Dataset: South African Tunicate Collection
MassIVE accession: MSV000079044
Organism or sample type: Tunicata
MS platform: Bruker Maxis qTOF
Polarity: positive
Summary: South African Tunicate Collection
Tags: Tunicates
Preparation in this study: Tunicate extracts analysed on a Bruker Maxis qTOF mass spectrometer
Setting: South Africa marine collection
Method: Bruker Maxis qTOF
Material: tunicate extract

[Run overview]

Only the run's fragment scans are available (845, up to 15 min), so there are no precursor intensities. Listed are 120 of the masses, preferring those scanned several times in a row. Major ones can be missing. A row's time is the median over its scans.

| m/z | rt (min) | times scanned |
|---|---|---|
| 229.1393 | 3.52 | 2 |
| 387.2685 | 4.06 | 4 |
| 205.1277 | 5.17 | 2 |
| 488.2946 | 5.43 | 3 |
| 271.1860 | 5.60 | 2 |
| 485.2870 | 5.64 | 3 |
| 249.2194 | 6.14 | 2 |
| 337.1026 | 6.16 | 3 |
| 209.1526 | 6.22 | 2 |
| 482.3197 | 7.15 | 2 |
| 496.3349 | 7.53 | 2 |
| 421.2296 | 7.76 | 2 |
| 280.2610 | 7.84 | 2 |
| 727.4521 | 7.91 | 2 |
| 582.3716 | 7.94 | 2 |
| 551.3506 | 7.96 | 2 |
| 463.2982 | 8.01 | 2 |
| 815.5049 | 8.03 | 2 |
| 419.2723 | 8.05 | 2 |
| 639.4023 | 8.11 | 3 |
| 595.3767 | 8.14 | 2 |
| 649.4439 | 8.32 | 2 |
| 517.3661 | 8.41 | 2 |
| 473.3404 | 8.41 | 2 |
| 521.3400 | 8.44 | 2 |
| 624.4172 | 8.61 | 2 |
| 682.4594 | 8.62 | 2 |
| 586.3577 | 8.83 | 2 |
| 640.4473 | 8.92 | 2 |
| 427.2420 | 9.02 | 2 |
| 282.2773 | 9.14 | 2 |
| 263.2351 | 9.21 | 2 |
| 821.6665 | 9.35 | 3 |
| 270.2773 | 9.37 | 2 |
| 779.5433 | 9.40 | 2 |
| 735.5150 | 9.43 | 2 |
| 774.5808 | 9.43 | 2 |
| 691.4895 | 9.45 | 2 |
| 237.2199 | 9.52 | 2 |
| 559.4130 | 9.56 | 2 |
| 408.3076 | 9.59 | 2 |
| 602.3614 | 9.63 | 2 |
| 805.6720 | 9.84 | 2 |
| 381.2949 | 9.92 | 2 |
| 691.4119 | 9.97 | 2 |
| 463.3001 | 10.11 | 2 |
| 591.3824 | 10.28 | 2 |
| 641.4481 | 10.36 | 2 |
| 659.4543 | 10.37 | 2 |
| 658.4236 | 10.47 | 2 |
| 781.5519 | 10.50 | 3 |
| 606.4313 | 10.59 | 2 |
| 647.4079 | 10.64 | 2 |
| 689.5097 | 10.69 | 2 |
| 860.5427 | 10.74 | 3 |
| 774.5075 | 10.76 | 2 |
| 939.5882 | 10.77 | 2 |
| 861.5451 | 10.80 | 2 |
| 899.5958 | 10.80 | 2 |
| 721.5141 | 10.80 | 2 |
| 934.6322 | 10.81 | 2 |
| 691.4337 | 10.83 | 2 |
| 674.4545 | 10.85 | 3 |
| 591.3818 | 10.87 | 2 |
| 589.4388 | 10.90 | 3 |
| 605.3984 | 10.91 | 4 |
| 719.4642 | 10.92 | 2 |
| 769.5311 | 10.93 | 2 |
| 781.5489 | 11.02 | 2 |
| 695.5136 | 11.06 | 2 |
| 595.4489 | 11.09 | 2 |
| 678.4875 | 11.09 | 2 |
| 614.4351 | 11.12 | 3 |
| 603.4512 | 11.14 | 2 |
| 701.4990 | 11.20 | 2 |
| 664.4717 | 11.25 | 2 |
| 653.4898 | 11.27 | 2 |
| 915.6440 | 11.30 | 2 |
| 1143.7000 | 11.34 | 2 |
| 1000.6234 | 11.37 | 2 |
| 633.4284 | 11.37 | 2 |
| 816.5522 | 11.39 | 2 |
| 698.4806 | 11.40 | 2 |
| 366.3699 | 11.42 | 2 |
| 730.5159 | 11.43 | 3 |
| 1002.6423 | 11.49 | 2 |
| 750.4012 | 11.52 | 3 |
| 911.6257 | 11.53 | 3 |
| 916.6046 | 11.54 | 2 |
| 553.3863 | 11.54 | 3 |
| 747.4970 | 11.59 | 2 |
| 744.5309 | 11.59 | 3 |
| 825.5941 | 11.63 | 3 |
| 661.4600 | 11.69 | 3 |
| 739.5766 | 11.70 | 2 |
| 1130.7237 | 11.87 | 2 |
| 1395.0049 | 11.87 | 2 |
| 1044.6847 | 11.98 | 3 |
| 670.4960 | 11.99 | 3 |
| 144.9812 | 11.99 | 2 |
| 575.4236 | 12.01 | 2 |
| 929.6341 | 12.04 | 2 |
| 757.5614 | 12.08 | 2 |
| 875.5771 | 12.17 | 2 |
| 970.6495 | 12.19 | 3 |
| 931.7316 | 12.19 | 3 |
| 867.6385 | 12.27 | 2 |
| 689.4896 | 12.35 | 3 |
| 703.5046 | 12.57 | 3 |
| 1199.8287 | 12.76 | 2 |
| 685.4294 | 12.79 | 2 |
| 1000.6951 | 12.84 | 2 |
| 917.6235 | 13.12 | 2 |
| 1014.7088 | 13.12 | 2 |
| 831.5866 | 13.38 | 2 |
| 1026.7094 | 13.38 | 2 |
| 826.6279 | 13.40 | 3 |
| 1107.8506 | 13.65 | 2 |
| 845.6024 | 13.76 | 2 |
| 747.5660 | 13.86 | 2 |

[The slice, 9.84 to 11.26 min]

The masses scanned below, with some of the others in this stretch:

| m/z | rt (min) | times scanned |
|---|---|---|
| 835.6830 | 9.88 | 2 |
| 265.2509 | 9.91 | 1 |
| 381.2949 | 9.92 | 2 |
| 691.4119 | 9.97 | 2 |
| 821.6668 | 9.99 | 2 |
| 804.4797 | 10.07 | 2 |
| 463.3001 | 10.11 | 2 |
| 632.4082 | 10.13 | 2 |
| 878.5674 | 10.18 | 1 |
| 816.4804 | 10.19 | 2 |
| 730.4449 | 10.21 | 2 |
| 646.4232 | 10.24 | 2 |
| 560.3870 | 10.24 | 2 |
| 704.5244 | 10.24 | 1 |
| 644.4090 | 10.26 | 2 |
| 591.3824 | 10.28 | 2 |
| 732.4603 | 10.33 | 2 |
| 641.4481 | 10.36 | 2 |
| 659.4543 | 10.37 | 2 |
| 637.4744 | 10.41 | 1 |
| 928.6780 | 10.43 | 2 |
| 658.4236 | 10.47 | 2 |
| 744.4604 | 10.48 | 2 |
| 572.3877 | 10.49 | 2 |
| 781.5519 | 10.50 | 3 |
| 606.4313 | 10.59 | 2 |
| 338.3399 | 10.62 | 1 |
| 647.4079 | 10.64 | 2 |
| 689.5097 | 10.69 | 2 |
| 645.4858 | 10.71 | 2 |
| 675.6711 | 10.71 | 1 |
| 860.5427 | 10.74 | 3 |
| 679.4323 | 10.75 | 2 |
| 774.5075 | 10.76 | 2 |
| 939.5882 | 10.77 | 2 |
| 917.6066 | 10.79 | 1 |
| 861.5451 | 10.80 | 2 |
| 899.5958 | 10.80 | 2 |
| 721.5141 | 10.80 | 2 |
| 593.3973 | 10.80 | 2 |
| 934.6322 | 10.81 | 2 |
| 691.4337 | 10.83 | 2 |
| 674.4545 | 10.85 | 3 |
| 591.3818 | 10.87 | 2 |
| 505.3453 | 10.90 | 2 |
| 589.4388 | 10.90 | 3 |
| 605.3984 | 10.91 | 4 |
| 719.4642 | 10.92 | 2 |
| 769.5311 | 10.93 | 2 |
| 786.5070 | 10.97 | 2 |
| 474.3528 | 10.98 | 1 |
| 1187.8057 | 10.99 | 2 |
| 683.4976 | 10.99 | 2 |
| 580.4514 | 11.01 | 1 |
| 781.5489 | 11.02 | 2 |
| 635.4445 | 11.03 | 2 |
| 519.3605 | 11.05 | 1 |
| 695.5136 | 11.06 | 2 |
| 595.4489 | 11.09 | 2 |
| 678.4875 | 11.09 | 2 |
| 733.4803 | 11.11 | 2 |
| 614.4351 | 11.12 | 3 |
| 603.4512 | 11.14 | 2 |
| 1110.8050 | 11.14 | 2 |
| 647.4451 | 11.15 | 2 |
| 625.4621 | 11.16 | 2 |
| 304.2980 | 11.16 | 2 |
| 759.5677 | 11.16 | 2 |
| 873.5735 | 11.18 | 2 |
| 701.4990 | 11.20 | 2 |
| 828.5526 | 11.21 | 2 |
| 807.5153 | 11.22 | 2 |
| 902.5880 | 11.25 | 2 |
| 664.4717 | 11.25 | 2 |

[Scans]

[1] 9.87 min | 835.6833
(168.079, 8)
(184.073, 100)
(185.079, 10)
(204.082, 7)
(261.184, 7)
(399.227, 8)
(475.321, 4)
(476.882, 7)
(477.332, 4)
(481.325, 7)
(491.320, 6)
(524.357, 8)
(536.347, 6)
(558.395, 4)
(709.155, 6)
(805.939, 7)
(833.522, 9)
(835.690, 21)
C46H96N2O8P+; most likely C46H95N2O8P as [M+H]+. No structure assigned. This scan alone may not settle the call. Estimated probability 0.83.
Peak assignments:
  168.079 C5H15NO3P+
  184.073 C5H15NO4P+
  204.082 C15H10N+
  261.184 C17H25O2+
  835.690 precursor

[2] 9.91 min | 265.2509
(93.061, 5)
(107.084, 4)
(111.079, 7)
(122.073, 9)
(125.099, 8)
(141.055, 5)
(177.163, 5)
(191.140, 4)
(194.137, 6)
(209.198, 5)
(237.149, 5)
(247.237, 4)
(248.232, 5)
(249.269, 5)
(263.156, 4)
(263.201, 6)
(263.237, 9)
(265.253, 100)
Ion formula probably C18H33O+. This scan alone may not settle the call.

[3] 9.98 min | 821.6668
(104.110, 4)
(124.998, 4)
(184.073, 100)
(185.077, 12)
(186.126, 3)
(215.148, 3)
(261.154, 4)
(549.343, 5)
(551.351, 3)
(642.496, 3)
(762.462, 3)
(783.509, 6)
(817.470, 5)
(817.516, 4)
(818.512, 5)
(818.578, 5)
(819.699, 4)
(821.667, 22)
C45H94N2O8P+; most likely C45H93N2O8P as [M+H]+. No structure assigned. This scan alone may not settle the call. Estimated probability 0.75.
Peak assignments:
  124.998 C4HN2O3+
  184.073 C5H15NO4P+
  821.667 precursor

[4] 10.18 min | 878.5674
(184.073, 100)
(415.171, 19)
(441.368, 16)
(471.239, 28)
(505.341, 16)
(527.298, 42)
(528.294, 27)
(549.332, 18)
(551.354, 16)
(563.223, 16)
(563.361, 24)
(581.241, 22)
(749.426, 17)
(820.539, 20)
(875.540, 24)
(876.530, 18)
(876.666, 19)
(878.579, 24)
phosphatidylcholine; PC 44:12; C52H80NO8P; [M+H]+.
Peak assignments:
  184.073 C5H15NO4P+
  549.332 C31H50O6P+
  878.579 precursor

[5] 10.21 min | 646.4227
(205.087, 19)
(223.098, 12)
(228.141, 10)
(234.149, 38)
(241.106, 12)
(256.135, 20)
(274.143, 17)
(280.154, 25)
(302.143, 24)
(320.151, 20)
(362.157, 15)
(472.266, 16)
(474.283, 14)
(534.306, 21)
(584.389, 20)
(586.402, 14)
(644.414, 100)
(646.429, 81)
Ion formula probably C35H61NNaO8+. This scan alone may not settle the call. Estimated probability 0.52.
Peak assignments:
  205.087 C12H13O3+
  223.098 C12H15O4+
  256.135 C16H18NO2+
  320.151 C17H22NO5+
  362.157 C17H25NNaO6+
  472.266 C25H39NNaO6+
  474.283 C25H41NNaO6+
  534.306 C27H45NNaO8+
  584.389 C33H55NNaO6+ (C2H6O2 lost)
  646.429 precursor

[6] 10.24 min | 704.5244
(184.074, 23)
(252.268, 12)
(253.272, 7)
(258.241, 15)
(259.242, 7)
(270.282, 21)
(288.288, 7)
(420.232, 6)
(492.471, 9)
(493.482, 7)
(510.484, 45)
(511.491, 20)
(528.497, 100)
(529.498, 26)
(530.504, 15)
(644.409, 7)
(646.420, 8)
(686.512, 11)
C38H74NO10+; most likely C38H73NO10 as [M+H]+. No structure assigned. Estimated probability 0.92. Class: Sphingolipids.
Possible structures for C38H73NO10 [M+H]+ (probability):
  0.48 Alpha-Galactouronosylceramide II, CCCCCCCCCCCCCCCC(O)C(COC1OC(C(=O)O)C(O)C(O)C1O)NC(=O)C(O)CCCCCCCCCCCC
  0.05 CCCCCCCCCCCCCCC(O)C(COC1OC(C(=O)O)C(O)C(O)C1O)NC(=O)C(O)CCCCCCCCCCCCC (in silico)
  0.47 not listed
Peak assignments:
  252.268 C17H34N+
  258.241 C15H32NO2+
  270.282 C17H36NO+
  511.491 C36H63O+
  528.497 C32H66NO4+

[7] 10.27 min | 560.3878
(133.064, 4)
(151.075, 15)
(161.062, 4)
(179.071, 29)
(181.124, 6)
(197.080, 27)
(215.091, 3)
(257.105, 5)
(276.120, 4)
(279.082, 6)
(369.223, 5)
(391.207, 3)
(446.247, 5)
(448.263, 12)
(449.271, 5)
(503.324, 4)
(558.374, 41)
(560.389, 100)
Ion formula probably C31H55NNaO6+. Estimated probability 0.59.
Peak assignments:
  151.075 C9H11O2+
  179.071 C10H11O3+
  181.124 C11H17O2+
  215.091 C10H15O5+
  276.120 C13H19NNaO4+
  369.223 C18H34NaO6+
  391.207 C20H32NaO6+
  560.389 precursor

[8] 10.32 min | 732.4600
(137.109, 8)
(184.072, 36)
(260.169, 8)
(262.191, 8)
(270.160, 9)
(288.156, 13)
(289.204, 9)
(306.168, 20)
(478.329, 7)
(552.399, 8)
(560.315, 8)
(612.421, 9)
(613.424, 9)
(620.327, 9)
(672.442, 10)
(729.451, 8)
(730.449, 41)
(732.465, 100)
Formula only (level 4): ion C41H67NO8P+; adduct uncertain.
Peak assignments:
  288.156 C10H27NO6P+
  560.315 C31H47NO6P+
  612.421 C37H59NO4P+
  613.424 C34H62O7P+
  672.442 C39H63NO6P+ (C2H4O2 lost)
  732.465 precursor

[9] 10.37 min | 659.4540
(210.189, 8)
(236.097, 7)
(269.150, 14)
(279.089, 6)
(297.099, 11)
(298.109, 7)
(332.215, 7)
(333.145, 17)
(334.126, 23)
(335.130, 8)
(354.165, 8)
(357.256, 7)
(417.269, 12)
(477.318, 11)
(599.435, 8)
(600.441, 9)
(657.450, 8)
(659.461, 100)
C36H64N2NaO7+; most likely C36H64N2O7 as [M+Na]+. No structure assigned. This scan alone may not settle the call. Estimated probability 0.72.
Peak assignments:
  298.109 C17H16NO4+
  477.318 C26H46NaO6+
  659.461 precursor

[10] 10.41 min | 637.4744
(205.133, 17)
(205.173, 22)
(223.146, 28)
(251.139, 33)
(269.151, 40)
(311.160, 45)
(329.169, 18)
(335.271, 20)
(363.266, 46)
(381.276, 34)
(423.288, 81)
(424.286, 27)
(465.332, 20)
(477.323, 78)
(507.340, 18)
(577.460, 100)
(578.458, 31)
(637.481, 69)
Comes out with scan 9, and the two masses fit one molecule, C36H64N2O7, as [M+Na]+ there and [M+H]+ here. The ion is then C36H65N2O7+.
Peak assignments:
  205.133 C12H17N2O+
  223.146 C12H19N2O2+
  251.139 C13H19N2O3+
  269.151 C13H21N2O4+
  311.160 C15H23N2O5+
  329.169 C15H25N2O6+
  335.271 C20H35N2O2+
  363.266 C21H35N2O3+
  381.276 C21H37N2O4+
  423.288 C23H39N2O5+
  465.332 C26H45N2O5+
  477.323 C28H45O6+
  507.340 C28H47N2O6+
  577.460 C34H61N2O5+ (C2H4O2 lost)
  637.481 precursor

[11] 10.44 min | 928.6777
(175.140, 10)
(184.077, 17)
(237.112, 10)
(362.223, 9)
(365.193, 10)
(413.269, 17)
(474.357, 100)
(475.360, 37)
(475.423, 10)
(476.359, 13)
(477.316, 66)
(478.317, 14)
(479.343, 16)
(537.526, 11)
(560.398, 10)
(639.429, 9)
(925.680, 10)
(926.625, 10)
Ion formula probably C55H95NO8P+. Estimated probability 0.58.
Peak assignments:
  184.077 C12H10NO+
  237.112 C13H17O4+
  365.193 C27H25O+
  474.357 C29H48NO4+
  537.526 C35H69O3+

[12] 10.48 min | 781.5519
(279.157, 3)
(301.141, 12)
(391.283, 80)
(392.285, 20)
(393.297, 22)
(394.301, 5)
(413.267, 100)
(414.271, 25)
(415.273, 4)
Ion formula probably C44H79NO8P+. The selected precursor is its M+1 isotope peak. Estimated probability 0.55.

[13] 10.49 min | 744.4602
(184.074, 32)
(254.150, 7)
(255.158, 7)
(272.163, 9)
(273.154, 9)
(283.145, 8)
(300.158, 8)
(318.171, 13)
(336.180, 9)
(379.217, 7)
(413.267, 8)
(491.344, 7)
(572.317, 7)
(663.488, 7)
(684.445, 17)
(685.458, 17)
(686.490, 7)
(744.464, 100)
Lipid: PC 34:9 (C42H66NO8P, [M+H]+).
Peak assignments:
  184.074 C5H15NO4P+
  254.150 C10H25NO4P+
  255.158 C14H23O4+
  272.163 C10H27NO5P+
  283.145 C15H24O3P+
  318.171 C18H24NO4+
  336.180 C18H26NO5+
  572.317 C32H47NO6P+
  685.458 C41H66O6P+ (CHNO2 lost)
  744.464 precursor

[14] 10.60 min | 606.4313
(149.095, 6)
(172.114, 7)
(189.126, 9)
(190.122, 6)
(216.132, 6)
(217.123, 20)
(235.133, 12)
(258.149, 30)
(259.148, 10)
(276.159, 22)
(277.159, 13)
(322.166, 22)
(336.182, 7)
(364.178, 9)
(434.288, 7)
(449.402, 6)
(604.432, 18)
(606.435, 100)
Small ions: 172.114 C12H14N+. Tentative formulas, best first: C35H60NO7+ 0.10.

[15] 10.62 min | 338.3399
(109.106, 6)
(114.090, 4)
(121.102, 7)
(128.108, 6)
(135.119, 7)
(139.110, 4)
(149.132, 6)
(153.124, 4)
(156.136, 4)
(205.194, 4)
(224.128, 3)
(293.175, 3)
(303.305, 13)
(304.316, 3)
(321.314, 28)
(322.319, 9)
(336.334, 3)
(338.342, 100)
Probably FA 22:1 amide, C22H43NO, as [M+H]+. Estimated probability 0.75.
Peak assignments:
  121.102 C9H13+
  128.108 C7H14NO+
  149.132 C11H17+
  303.305 C22H39+ (H2O + NH3 lost)
  321.314 C22H41O+ (NH3 lost)
  338.342 precursor

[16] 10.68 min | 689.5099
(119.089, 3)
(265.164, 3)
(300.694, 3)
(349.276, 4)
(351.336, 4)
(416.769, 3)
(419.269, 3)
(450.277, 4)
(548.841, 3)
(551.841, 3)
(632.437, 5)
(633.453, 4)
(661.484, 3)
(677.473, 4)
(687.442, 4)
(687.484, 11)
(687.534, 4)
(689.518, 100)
Ion formula probably C38H74O8P+. This scan alone may not settle the call.

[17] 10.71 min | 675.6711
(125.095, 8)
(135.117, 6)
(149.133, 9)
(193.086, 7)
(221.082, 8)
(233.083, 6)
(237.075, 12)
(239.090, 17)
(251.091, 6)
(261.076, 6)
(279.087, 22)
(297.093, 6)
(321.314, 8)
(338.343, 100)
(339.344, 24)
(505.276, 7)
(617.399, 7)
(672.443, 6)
Small ions: 149.133 C11H17+, 135.117 C10H15+.

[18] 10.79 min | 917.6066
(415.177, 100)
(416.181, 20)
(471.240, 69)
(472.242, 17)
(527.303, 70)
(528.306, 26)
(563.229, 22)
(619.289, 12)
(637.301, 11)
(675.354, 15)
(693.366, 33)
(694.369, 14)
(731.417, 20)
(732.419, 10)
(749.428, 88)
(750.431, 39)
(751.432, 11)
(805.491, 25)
[M+H]+ of C56H84O10; best candidate, uncertain: CC(C)(C)c1cc(CCC(=O)OCC(CO)(COC(=O)CCc2cc(C(C)(C)C)c(O)c(C(C)(C)C)c2)COC(=O)CCc2cc(C(C)(C)C)c(O)c(C(C)(C)C)c2)cc(C(C)(C)C)c1O. Estimated probability 0.66.
Possible structures for C56H84O10 [M+H]+ (probability):
  0.66 CC(C)(C)c1cc(CCC(=O)OCC(CO)(COC(=O)CCc2cc(C(C)(C)C)c(O)c(C(C)(C)C)c2)COC(=O)CCc2cc(C(C)(C)C)c(O)c(C(C)(C)C)c2)cc(C(C)(C)C)c1O
  0.34 not listed
Peak assignments:
  415.177 C23H27O7+
  471.240 C27H35O7+
  527.303 C31H43O7+
  563.229 C32H35O9+
  619.289 C36H43O9+
  637.301 C36H45O10+
  675.354 C40H51O9+
  693.366 C40H53O10+
  731.417 C44H59O9+
  749.428 C44H61O10+
  805.491 C48H69O10+

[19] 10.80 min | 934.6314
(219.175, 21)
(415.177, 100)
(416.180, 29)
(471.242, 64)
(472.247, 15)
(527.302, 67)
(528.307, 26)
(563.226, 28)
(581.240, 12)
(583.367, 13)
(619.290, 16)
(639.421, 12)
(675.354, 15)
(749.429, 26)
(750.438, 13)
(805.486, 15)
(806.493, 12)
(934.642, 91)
Elutes with scan 18, and together they fit one molecule, C56H84O10, as [M+H]+ there and [M+NH4]+ here. The ion is then C56H88NO10+.
Peak assignments:
  219.175 C15H23O+
  415.177 C23H27O7+
  527.302 C31H43O7+
  581.240 C32H37O10+
  749.429 C44H61O10+
  805.486 C48H69O10+
  934.642 precursor

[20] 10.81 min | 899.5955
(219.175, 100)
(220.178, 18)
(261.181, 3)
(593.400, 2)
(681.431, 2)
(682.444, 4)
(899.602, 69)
Elutes with scan 18, and the two masses fit one molecule, C56H84O10, as [M+H]+ there and [M+H-H2O]+ here. That would make the ion C56H83O9+.
Possible structures for C56H84O10 [M+H-H2O]+ (probability):
  0.32 CC(C)(C)c1cc(CCC(=O)OCC(CO)(COC(=O)CCc2cc(C(C)(C)C)c(O)c(C(C)(C)C)c2)COC(=O)CCc2cc(C(C)(C)C)c(O)c(C(C)(C)C)c2)cc(C(C)(C)C)c1O
  0.68 not listed
Peak assignments:
  219.175 C15H23O+
  899.602 precursor

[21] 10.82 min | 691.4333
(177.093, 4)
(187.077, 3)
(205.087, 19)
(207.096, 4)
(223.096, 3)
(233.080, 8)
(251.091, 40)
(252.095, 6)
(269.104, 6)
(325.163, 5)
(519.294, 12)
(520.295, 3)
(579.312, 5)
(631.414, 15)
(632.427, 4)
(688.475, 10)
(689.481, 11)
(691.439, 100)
Ion formula probably C37H64NaO10+. Estimated probability 0.59.
Peak assignments:
  187.077 C12H11O2+
  205.087 C12H13O3+
  269.104 C13H17O6+
  519.294 C27H44NaO8+
  579.312 C29H48NaO10+
  631.414 C35H60NaO8+ (C2H4O2 lost)
  691.439 precursor

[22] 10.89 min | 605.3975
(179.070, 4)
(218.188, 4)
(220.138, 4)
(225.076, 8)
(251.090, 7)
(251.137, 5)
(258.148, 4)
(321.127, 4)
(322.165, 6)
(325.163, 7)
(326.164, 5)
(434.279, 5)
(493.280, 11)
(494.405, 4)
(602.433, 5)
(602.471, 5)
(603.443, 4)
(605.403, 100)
C33H58NaO8+; most likely C33H58O8 as [M+Na]+. No structure assigned. This scan alone may not settle the call. Estimated probability 0.73.
Peak assignments:
  179.070 C10H11O3+
  225.076 C11H13O5+
  493.280 C25H42NaO8+
  605.403 precursor

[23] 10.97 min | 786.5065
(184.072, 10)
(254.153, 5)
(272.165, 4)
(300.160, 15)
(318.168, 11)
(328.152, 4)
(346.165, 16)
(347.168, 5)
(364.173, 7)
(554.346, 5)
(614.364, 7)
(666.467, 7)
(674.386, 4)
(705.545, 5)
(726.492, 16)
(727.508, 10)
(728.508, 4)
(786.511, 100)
The ion is best explained as C45H73NO8P+.
Peak assignments:
  328.152 C12H27NO7P+
  364.173 C26H22NO+
  614.364 C35H53NO6P+
  666.467 C41H65NO4P+
  674.386 C37H57NO8P+
  727.508 C44H72O6P+ (CHNO2 lost)
  786.511 precursor

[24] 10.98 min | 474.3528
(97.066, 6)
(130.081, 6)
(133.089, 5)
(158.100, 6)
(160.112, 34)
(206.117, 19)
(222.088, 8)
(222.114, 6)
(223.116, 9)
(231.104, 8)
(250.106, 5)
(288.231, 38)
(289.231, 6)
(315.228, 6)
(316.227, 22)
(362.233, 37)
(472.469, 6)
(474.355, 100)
Small ions: 97.066 C6H9O+.

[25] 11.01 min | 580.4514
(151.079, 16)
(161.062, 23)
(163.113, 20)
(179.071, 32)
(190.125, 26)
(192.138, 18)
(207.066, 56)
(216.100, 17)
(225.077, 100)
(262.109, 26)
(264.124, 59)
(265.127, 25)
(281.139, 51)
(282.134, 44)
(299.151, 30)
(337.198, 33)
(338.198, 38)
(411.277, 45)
Small ions: 163.113 C11H15O+.

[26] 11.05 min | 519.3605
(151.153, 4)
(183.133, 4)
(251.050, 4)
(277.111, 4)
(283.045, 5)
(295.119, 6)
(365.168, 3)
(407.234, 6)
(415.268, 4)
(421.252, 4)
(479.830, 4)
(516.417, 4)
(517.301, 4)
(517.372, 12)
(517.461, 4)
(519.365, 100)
Ion formula probably C29H52NaO6+. This ion alone may not settle the call.

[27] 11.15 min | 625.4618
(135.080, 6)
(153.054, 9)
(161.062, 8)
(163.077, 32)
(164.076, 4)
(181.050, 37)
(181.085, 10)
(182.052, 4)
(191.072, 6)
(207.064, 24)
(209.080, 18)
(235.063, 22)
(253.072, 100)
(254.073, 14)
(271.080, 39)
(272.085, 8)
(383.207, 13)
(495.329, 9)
Ion formula probably C36H65O8+. Estimated probability 0.59.
Peak assignments:
  135.080 C9H11O+
  153.054 C8H9O3+
  163.077 C10H11O2+
  181.050 C9H9O4+
  191.072 C11H11O3+
  207.064 C11H11O4+
  209.080 C11H13O4+
  253.072 C12H13O6+
  271.080 C12H15O7+
  383.207 C20H31O7+
  495.329 C28H47O7+

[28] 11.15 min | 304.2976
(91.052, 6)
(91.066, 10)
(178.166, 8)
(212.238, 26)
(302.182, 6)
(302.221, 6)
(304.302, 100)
[M]+ of C21H38N; a weak lead is Benzododecinium, CCCCCCCCCCCC[N+](C)(C)Cc1ccccc1 or something close to it.

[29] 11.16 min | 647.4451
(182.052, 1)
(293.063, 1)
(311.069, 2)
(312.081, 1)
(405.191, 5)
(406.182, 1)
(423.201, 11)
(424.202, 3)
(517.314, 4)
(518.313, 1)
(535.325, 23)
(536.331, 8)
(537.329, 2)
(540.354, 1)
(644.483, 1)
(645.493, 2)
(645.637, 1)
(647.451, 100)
Ion formula probably C36H64NaO8+. Estimated probability 0.57.
Peak assignments:
  293.063 C12H14NaO7+
  405.191 C20H30NaO7+
  423.201 C20H32NaO8+
  517.314 C28H46NaO7+
  535.325 C28H48NaO8+
  647.451 precursor

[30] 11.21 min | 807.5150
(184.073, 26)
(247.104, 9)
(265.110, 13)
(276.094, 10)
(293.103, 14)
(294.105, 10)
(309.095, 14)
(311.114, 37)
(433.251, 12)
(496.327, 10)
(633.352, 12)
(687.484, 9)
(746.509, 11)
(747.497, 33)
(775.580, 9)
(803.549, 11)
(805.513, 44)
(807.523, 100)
Mass differences fit C2H4O2 to 747.497.

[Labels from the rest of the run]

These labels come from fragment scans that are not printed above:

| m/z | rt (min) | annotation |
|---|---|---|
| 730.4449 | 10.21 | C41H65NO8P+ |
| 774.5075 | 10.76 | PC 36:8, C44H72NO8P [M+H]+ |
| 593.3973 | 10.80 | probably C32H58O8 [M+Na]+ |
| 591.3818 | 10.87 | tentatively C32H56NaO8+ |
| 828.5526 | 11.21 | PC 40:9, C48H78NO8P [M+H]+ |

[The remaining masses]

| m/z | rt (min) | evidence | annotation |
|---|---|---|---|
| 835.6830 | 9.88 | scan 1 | probably C46H95N2O8P [M+H]+ |
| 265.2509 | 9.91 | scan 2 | tentatively C18H33O+ |
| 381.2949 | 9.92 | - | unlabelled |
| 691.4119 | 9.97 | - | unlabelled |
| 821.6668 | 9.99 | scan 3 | probably C45H93N2O8P [M+H]+ |
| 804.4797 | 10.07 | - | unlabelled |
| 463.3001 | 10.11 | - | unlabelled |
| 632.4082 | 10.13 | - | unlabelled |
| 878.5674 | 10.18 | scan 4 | PC 44:12, C52H80NO8P [M+H]+ |
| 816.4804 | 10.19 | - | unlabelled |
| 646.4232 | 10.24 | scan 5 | tentatively C35H61NNaO8+ |
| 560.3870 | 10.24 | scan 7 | tentatively C31H55NNaO6+ |
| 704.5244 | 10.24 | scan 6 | probably C38H73NO10 [M+H]+ |
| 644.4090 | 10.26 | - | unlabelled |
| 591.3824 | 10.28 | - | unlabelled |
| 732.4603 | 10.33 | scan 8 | C41H67NO8P+ |
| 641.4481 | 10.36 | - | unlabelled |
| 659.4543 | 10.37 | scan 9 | probably C36H64N2O7 [M+Na]+ |
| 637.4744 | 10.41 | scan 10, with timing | probably [M+H]+ of the molecule that gives 659.4543 (C36H64N2O7) |
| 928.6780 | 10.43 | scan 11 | tentatively C55H95NO8P+ |
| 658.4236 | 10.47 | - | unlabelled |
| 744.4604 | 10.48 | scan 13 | PC 34:9, C42H66NO8P [M+H]+ |
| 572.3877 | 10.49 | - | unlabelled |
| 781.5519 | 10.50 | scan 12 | perhaps an isotope peak of C44H79NO8P+ |
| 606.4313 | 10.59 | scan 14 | unlabelled |
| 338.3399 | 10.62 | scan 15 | likely FA 22:1 amide, C22H43NO [M+H]+, usually a lab contaminant |
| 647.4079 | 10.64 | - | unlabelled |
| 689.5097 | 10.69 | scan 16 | tentatively C38H74O8P+ |
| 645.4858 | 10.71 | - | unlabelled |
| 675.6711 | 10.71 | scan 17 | unlabelled |
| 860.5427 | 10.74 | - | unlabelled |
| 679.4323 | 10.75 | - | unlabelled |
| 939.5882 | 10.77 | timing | probably [M+Na]+ of the molecule that gives 917.6066 (C56H84O10), usually a lab contaminant |
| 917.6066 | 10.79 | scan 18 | tentatively CC(C)(C)c1cc(CCC(=O)OCC(CO)(COC(=O)CCc2cc(C(C)(C)C)c(O)c(C(C)(C)C)c2)COC(=O)CCc2cc(C(C)(C)C)c(O)c(C(C)(C)C)c2)cc(C(C)(C)C)c1O, C56H84O10 [M+H]+, usually a lab contaminant |
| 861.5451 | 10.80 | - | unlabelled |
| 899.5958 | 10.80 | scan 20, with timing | probably [M+H-H2O]+ of the molecule that gives 917.6066 (C56H84O10), usually a lab contaminant |
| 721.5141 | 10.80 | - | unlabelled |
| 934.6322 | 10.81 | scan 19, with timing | probably [M+NH4]+ of the molecule that gives 917.6066 (C56H84O10), usually a lab contaminant |
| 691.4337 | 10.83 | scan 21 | tentatively C37H64NaO10+ |
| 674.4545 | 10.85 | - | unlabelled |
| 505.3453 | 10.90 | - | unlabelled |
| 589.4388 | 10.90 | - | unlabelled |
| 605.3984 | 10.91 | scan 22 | probably C33H58O8 [M+Na]+ |
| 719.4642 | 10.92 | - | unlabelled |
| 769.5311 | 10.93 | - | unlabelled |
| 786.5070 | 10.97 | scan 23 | C45H73NO8P+ |
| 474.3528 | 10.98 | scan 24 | unlabelled |
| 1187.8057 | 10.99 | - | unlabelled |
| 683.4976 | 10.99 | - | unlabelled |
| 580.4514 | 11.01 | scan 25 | unlabelled |
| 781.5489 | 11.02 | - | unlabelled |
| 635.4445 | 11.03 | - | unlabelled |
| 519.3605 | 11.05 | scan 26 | tentatively C29H52NaO6+ |
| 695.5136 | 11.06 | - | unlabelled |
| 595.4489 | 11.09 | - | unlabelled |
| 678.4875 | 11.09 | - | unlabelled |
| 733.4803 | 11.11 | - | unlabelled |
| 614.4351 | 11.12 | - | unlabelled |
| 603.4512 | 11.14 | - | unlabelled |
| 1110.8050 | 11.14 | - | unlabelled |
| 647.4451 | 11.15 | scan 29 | tentatively C36H64NaO8+ |
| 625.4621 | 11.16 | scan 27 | tentatively C36H65O8+ |
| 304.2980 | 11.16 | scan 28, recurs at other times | tentatively Benzododecinium or an isomer, C21H38N [M]+, usually a lab contaminant (perhaps background, or a peak's tail) |
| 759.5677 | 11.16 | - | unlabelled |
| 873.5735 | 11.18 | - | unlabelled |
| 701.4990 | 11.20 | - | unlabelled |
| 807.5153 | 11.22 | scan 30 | unlabelled |
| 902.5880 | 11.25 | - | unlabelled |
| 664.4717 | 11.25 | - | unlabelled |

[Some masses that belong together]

- At 10.37 min, 2 masses probably come from one molecule, C36H64N2O7: 659.4543 [M+Na]+ and 637.4744 [M+H]+.
- At 10.79 min, 4 masses probably come from one molecule, tentatively CC(C)(C)c1cc(CCC(=O)OCC(CO)(COC(=O)CCc2cc(C(C)(C)C)c(O)c(C(C)(C)C)c2)COC(=O)CCc2cc(C(C)(C)C)c(O)c(C(C)(C)C)c2)cc(C(C)(C)C)c1O (C56H84O10), usually a lab contaminant: 917.6066 [M+H]+, 939.5882 [M+Na]+, 934.6322 [M+NH4]+ and 899.5958 [M+H-H2O]+.